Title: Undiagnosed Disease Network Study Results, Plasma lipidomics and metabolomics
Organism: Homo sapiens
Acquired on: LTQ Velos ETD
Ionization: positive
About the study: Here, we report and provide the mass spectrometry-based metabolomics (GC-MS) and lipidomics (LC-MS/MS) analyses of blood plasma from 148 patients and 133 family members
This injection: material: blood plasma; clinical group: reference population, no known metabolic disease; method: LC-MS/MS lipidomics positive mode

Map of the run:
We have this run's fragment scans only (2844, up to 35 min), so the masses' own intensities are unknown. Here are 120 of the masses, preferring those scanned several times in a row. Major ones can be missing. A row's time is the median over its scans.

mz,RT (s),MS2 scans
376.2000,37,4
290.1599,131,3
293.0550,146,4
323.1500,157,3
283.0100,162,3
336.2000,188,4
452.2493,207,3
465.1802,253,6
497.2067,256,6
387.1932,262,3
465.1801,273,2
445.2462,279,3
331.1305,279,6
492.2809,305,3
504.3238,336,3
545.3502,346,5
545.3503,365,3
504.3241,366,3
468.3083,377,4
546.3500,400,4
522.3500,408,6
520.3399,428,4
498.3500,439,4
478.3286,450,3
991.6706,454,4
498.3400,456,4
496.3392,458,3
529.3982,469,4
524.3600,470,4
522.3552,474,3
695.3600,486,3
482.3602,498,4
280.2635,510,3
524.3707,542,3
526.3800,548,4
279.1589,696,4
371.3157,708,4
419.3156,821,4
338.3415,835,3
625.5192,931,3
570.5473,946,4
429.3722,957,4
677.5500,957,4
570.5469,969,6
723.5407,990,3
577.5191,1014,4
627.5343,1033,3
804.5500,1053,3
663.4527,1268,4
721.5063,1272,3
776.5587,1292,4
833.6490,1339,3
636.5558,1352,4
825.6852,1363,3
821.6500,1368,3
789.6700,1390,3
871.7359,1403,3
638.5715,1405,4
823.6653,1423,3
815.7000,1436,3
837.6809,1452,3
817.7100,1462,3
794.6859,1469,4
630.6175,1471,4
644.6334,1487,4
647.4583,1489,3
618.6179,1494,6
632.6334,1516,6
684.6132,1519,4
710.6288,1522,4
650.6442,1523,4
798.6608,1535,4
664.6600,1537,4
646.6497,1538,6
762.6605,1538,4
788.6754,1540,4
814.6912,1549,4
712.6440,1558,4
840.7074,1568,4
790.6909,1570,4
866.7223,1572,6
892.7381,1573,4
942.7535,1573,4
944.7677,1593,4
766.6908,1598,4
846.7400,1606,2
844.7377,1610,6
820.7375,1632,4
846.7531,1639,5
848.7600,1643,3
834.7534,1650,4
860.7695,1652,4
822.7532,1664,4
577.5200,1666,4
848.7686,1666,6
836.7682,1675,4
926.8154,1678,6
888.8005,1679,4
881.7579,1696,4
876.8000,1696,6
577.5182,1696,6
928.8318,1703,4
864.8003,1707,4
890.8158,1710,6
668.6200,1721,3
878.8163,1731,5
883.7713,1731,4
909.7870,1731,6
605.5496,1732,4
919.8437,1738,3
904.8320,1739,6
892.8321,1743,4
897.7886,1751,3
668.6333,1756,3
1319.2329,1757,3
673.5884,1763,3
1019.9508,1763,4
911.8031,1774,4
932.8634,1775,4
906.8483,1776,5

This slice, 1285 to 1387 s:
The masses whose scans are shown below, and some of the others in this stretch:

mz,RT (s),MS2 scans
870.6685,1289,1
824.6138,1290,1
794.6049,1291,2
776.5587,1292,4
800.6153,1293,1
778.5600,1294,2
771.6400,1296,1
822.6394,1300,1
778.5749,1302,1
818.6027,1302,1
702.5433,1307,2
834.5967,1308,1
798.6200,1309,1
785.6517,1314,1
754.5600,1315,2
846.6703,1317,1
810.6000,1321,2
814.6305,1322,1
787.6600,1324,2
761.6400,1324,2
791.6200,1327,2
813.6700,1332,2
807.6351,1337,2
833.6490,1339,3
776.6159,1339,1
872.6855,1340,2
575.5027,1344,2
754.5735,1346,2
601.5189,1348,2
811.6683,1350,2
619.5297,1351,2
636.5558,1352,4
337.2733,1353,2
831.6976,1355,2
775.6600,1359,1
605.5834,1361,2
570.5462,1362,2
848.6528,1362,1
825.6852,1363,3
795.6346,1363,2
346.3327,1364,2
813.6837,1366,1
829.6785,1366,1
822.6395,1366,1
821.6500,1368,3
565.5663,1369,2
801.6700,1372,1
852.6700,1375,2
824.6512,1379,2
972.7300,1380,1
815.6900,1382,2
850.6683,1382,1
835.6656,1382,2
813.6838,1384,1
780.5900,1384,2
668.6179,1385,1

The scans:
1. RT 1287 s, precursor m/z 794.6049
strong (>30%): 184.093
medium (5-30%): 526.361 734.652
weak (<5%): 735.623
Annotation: Ion formula probably C46H85NO7P+.

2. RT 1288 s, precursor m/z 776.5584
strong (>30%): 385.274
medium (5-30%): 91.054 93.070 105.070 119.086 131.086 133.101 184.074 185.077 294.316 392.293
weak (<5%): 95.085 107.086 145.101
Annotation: The ion is C45H79NO7P+. Likely class: Glycerophospholipids.
Peak assignments: 91.054: C7H7+; 93.070: C7H9+; 95.085: C7H11+; 105.070: C8H9+; 107.086: C8H11+; 119.086: C9H11+; 131.086: C10H11+; 133.101: C10H13+; 145.101: C11H13+; 184.074: C5H15NO4P+; 294.316: C20H40N+; 385.274: C25H37O3+; 392.293: C20H43NO4P+

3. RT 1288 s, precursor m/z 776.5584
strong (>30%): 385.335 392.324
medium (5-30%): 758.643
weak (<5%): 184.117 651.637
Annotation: Ion formula probably C45H79NO7P+. A better scan would help confirm this.

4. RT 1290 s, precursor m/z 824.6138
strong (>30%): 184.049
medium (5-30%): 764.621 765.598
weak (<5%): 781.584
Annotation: Ion formula probably C47H87NO8P+. A better scan would help confirm this.

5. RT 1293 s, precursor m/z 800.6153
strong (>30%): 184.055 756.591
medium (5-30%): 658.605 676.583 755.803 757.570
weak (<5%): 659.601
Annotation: Ion formula probably C45H87NO8P+. Much of the strong signal is not assigned to this ion.

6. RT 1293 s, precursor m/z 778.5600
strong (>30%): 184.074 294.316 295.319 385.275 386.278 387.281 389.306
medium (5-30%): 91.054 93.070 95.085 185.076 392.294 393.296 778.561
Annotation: Small ions: 95.085 C7H11+, 93.070 C7H9+, 91.054 C7H7+.

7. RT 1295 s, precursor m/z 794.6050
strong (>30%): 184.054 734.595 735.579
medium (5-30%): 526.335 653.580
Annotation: Ion formula probably C46H85NO7P+. A better scan would help confirm this. Much of the strong signal is not assigned to this ion.

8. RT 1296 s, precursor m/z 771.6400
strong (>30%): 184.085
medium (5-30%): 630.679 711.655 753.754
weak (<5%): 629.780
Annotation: Probably SM 39:2;O2, C44H87N2O6P, as [M+H]+. A better scan would help confirm this.
Peak assignments: 184.085: C8H12N2O3+•

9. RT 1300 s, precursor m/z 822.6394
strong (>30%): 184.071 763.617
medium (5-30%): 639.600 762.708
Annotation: Ion formula probably C48H89NO7P+. A better scan would help confirm this.

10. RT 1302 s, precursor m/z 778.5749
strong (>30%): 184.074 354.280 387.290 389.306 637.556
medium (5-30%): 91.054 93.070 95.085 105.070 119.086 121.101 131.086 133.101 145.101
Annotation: The ion is C45H81NO7P+. Likely class: Glycerophospholipids.
Peak assignments: 91.054: C7H7+; 93.070: C7H9+; 95.085: C7H11+; 105.070: C8H9+; 119.086: C9H11+; 121.101: C9H13+; 131.086: C10H11+; 133.101: C10H13+; 145.101: C11H13+; 184.074: C5H15NO4P+; 354.280: C24H36NO+; 387.290: C25H39O3+; 389.306: C25H41O3+; 637.556: C43H73O3+

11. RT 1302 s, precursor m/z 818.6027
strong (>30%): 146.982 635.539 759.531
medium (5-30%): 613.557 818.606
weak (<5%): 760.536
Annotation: C46H86NNaO7P+; most likely C46H86NO7P as [M+Na]+. No structure assigned. Likely class: Glycerophospholipids.
Peak assignments: 146.982: C2H5NaO4P+; 613.557: C41H73O3+; 759.531: C43H77NaO7P+; 818.606: C46H86NNaO7P+ precursor

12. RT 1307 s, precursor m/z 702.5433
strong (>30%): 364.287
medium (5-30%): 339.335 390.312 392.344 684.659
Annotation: Ion formula probably C39H77NO7P+. A better scan would help confirm this.

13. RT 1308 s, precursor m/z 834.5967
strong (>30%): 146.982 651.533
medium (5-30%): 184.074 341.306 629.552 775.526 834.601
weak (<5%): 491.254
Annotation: Ion formula probably C46H86NNaO8P+. Likely class: Glycerophospholipids.
Peak assignments: 146.982: C2H5NaO4P+; 341.306: C21H41O3+; 491.254: C25H41NaO6P+; 629.552: C41H73O4+; 775.526: C43H77NaO8P+; 834.601: C46H86NNaO8P+ precursor

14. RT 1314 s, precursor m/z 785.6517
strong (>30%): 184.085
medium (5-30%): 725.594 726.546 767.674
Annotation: Probably SM 40:2;O2, C45H89N2O6P, as [M+H]+. A better scan would help confirm this.
Peak assignments: 184.085: C8H12N2O3+•; 725.594: C42H82N2O5P+

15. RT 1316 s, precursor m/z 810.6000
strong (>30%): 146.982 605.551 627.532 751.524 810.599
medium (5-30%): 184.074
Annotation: Ion formula probably C44H86NNaO8P+. A better scan would help confirm this.
Peak assignments: 146.982: C2H5NaO4P+; 605.551: C39H73O4+; 751.524: C41H77NaO8P+; 810.599: C44H86NNaO8P+ precursor

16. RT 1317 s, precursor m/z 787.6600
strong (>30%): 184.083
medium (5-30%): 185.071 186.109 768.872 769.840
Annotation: Ion formula probably C45H90N2O6P+. The selected precursor is its M+2 isotope peak.

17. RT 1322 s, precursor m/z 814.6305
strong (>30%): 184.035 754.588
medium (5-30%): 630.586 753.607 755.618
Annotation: Ion formula probably C46H89NO8P+. A better scan would help confirm this.
Peak assignments: 754.588: C44H83O7P+•

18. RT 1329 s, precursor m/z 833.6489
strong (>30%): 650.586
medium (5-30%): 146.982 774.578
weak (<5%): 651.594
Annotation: C47H91N2NaO6P+; most likely C47H91N2O6P as [M+Na]+. No structure assigned. Likely class: Sphingolipids.
Peak assignments: 146.982: C2H5NaO4P+; 774.578: C44H82NNaO6P+

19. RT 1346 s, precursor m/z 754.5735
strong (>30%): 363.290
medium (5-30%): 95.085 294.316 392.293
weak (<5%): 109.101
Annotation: The ion is C43H81NO7P+. Likely class: Glycerophospholipids.
Peak assignments: 95.085: C7H11+; 109.101: C8H13+; 294.316: C20H40N+; 363.290: C23H39O3+

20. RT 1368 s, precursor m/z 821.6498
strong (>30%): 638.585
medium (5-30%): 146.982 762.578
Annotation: C46H91N2NaO6P+; most likely C46H91N2O6P as [M+Na]+. No structure assigned. Likely class: Sphingolipids.
Peak assignments: 146.982: C2H5NaO4P+; 762.578: C43H82NNaO6P+

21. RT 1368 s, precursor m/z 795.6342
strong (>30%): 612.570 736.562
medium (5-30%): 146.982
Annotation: C44H89N2NaO6P+; most likely C44H89N2O6P as [M+Na]+. No structure assigned.
Peak assignments: 146.982: C2H5NaO4P+; 736.562: C41H80NNaO6P+

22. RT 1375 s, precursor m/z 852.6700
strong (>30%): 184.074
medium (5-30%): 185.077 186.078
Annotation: Probably PC O-42:5, C50H92NO7P, as [M+H]+. The selected precursor is its M+2 isotope peak.

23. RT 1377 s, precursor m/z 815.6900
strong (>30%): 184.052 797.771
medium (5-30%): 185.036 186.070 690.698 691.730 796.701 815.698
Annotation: Tentatively the lipid SM 42:2;O2 (C47H93N2O6P, [M+H]+). The selected precursor is its M+2 isotope peak.

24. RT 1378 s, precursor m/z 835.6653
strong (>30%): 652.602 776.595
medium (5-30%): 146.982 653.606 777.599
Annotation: C47H93N2NaO6P+; most likely C47H93N2O6P as [M+Na]+. No structure assigned. Likely class: Sphingolipids.
Peak assignments: 146.982: C2H5NaO4P+; 776.595: C44H84NNaO6P+

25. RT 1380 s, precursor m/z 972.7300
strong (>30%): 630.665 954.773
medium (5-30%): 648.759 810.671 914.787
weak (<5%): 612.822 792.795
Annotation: Ion formula probably C54H102NO13+. A better scan would help confirm this.

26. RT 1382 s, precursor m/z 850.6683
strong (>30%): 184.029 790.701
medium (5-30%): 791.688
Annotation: Ion formula probably C50H93NO7P+. A better scan would help confirm this.

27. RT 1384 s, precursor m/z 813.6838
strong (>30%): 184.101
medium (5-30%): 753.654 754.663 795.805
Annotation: Elutes with scan 24, and the two masses fit one molecule, C47H93N2O6P, as [M+Na]+ there and [M+H]+ here. Probably SM 42:2;O2, C47H93N2O6P, as [M+H]+. A better scan would help confirm this.
Peak assignments: 753.654: C46H90O5P+

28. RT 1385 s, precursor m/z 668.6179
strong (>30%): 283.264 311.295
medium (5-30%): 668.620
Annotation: Ion formula probably C41H82NO5+.
Peak assignments: 283.264: C18H35O2+; 311.295: C20H39O2+; 668.620: C41H82NO5+ precursor

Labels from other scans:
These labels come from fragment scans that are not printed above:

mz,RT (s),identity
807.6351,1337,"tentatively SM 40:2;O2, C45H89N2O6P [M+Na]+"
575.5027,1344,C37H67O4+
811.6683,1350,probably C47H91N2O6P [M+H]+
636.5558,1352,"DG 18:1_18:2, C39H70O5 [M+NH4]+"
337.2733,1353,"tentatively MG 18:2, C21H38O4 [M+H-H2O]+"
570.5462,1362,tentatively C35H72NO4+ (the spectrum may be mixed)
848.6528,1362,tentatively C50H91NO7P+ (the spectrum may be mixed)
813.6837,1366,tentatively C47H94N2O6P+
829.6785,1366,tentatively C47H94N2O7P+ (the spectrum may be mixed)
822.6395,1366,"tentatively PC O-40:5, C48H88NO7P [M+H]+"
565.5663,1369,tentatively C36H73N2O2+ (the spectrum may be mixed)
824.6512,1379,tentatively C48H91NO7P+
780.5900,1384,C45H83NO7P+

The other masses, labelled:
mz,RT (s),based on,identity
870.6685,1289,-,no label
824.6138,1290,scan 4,tentatively C47H87NO8P+
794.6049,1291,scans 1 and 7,tentatively C46H85NO7P+
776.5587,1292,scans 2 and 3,C45H79NO7P+
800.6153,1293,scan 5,tentatively C45H87NO8P+ (the spectrum may be mixed)
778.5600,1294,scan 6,no label
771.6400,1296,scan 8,"likely SM 39:2;O2, C44H87N2O6P [M+H]+"
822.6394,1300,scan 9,tentatively C48H89NO7P+
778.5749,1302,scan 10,C45H81NO7P+
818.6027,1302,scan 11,probably C46H86NO7P [M+Na]+
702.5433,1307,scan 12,tentatively C39H77NO7P+
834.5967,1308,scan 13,tentatively C46H86NNaO8P+
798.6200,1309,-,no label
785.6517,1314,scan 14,"likely SM 40:2;O2, C45H89N2O6P [M+H]+"
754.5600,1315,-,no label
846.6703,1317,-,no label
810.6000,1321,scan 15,tentatively C44H86NNaO8P+
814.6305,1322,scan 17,tentatively C46H89NO8P+
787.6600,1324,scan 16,perhaps an isotope peak of C45H90N2O6P+
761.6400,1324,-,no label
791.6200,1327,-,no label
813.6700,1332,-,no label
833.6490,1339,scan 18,probably C47H91N2O6P [M+Na]+
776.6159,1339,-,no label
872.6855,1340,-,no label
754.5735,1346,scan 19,C43H81NO7P+
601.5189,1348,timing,probably [M+H-H2O]+ of the molecule that gives 636.5558 (DG 18:1_18:2)
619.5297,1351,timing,probably [M+H]+ of the molecule that gives 636.5558 (DG 18:1_18:2)
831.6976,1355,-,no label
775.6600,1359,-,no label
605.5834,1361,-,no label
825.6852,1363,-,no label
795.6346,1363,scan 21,probably C44H89N2O6P [M+Na]+
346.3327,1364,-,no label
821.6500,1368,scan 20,probably C46H91N2O6P [M+Na]+
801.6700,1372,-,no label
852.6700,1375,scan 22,perhaps an isotope peak of C50H93NO7P+
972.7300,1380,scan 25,tentatively C54H102NO13+
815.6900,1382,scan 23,perhaps an isotope peak of C47H94N2O6P+
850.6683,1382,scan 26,tentatively C50H93NO7P+
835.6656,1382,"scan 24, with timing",probably [M+Na]+ of the molecule that gives 813.6838 (likely SM 42:2;O2)
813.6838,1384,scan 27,"likely SM 42:2;O2, C47H93N2O6P [M+H]+"
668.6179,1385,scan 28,tentatively C41H82NO5+

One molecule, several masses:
- At 1352 s, 3 masses probably come from one molecule, DG 18:1_18:2 (C39H70O5): 636.5558 [M+NH4]+, 619.5297 [M+H]+ and 601.5189 [M+H-H2O]+.
- At 1384 s, 2 masses probably come from one molecule, likely SM 42:2;O2 (C47H93N2O6P): 813.6838 [M+H]+ and 835.6656 [M+Na]+.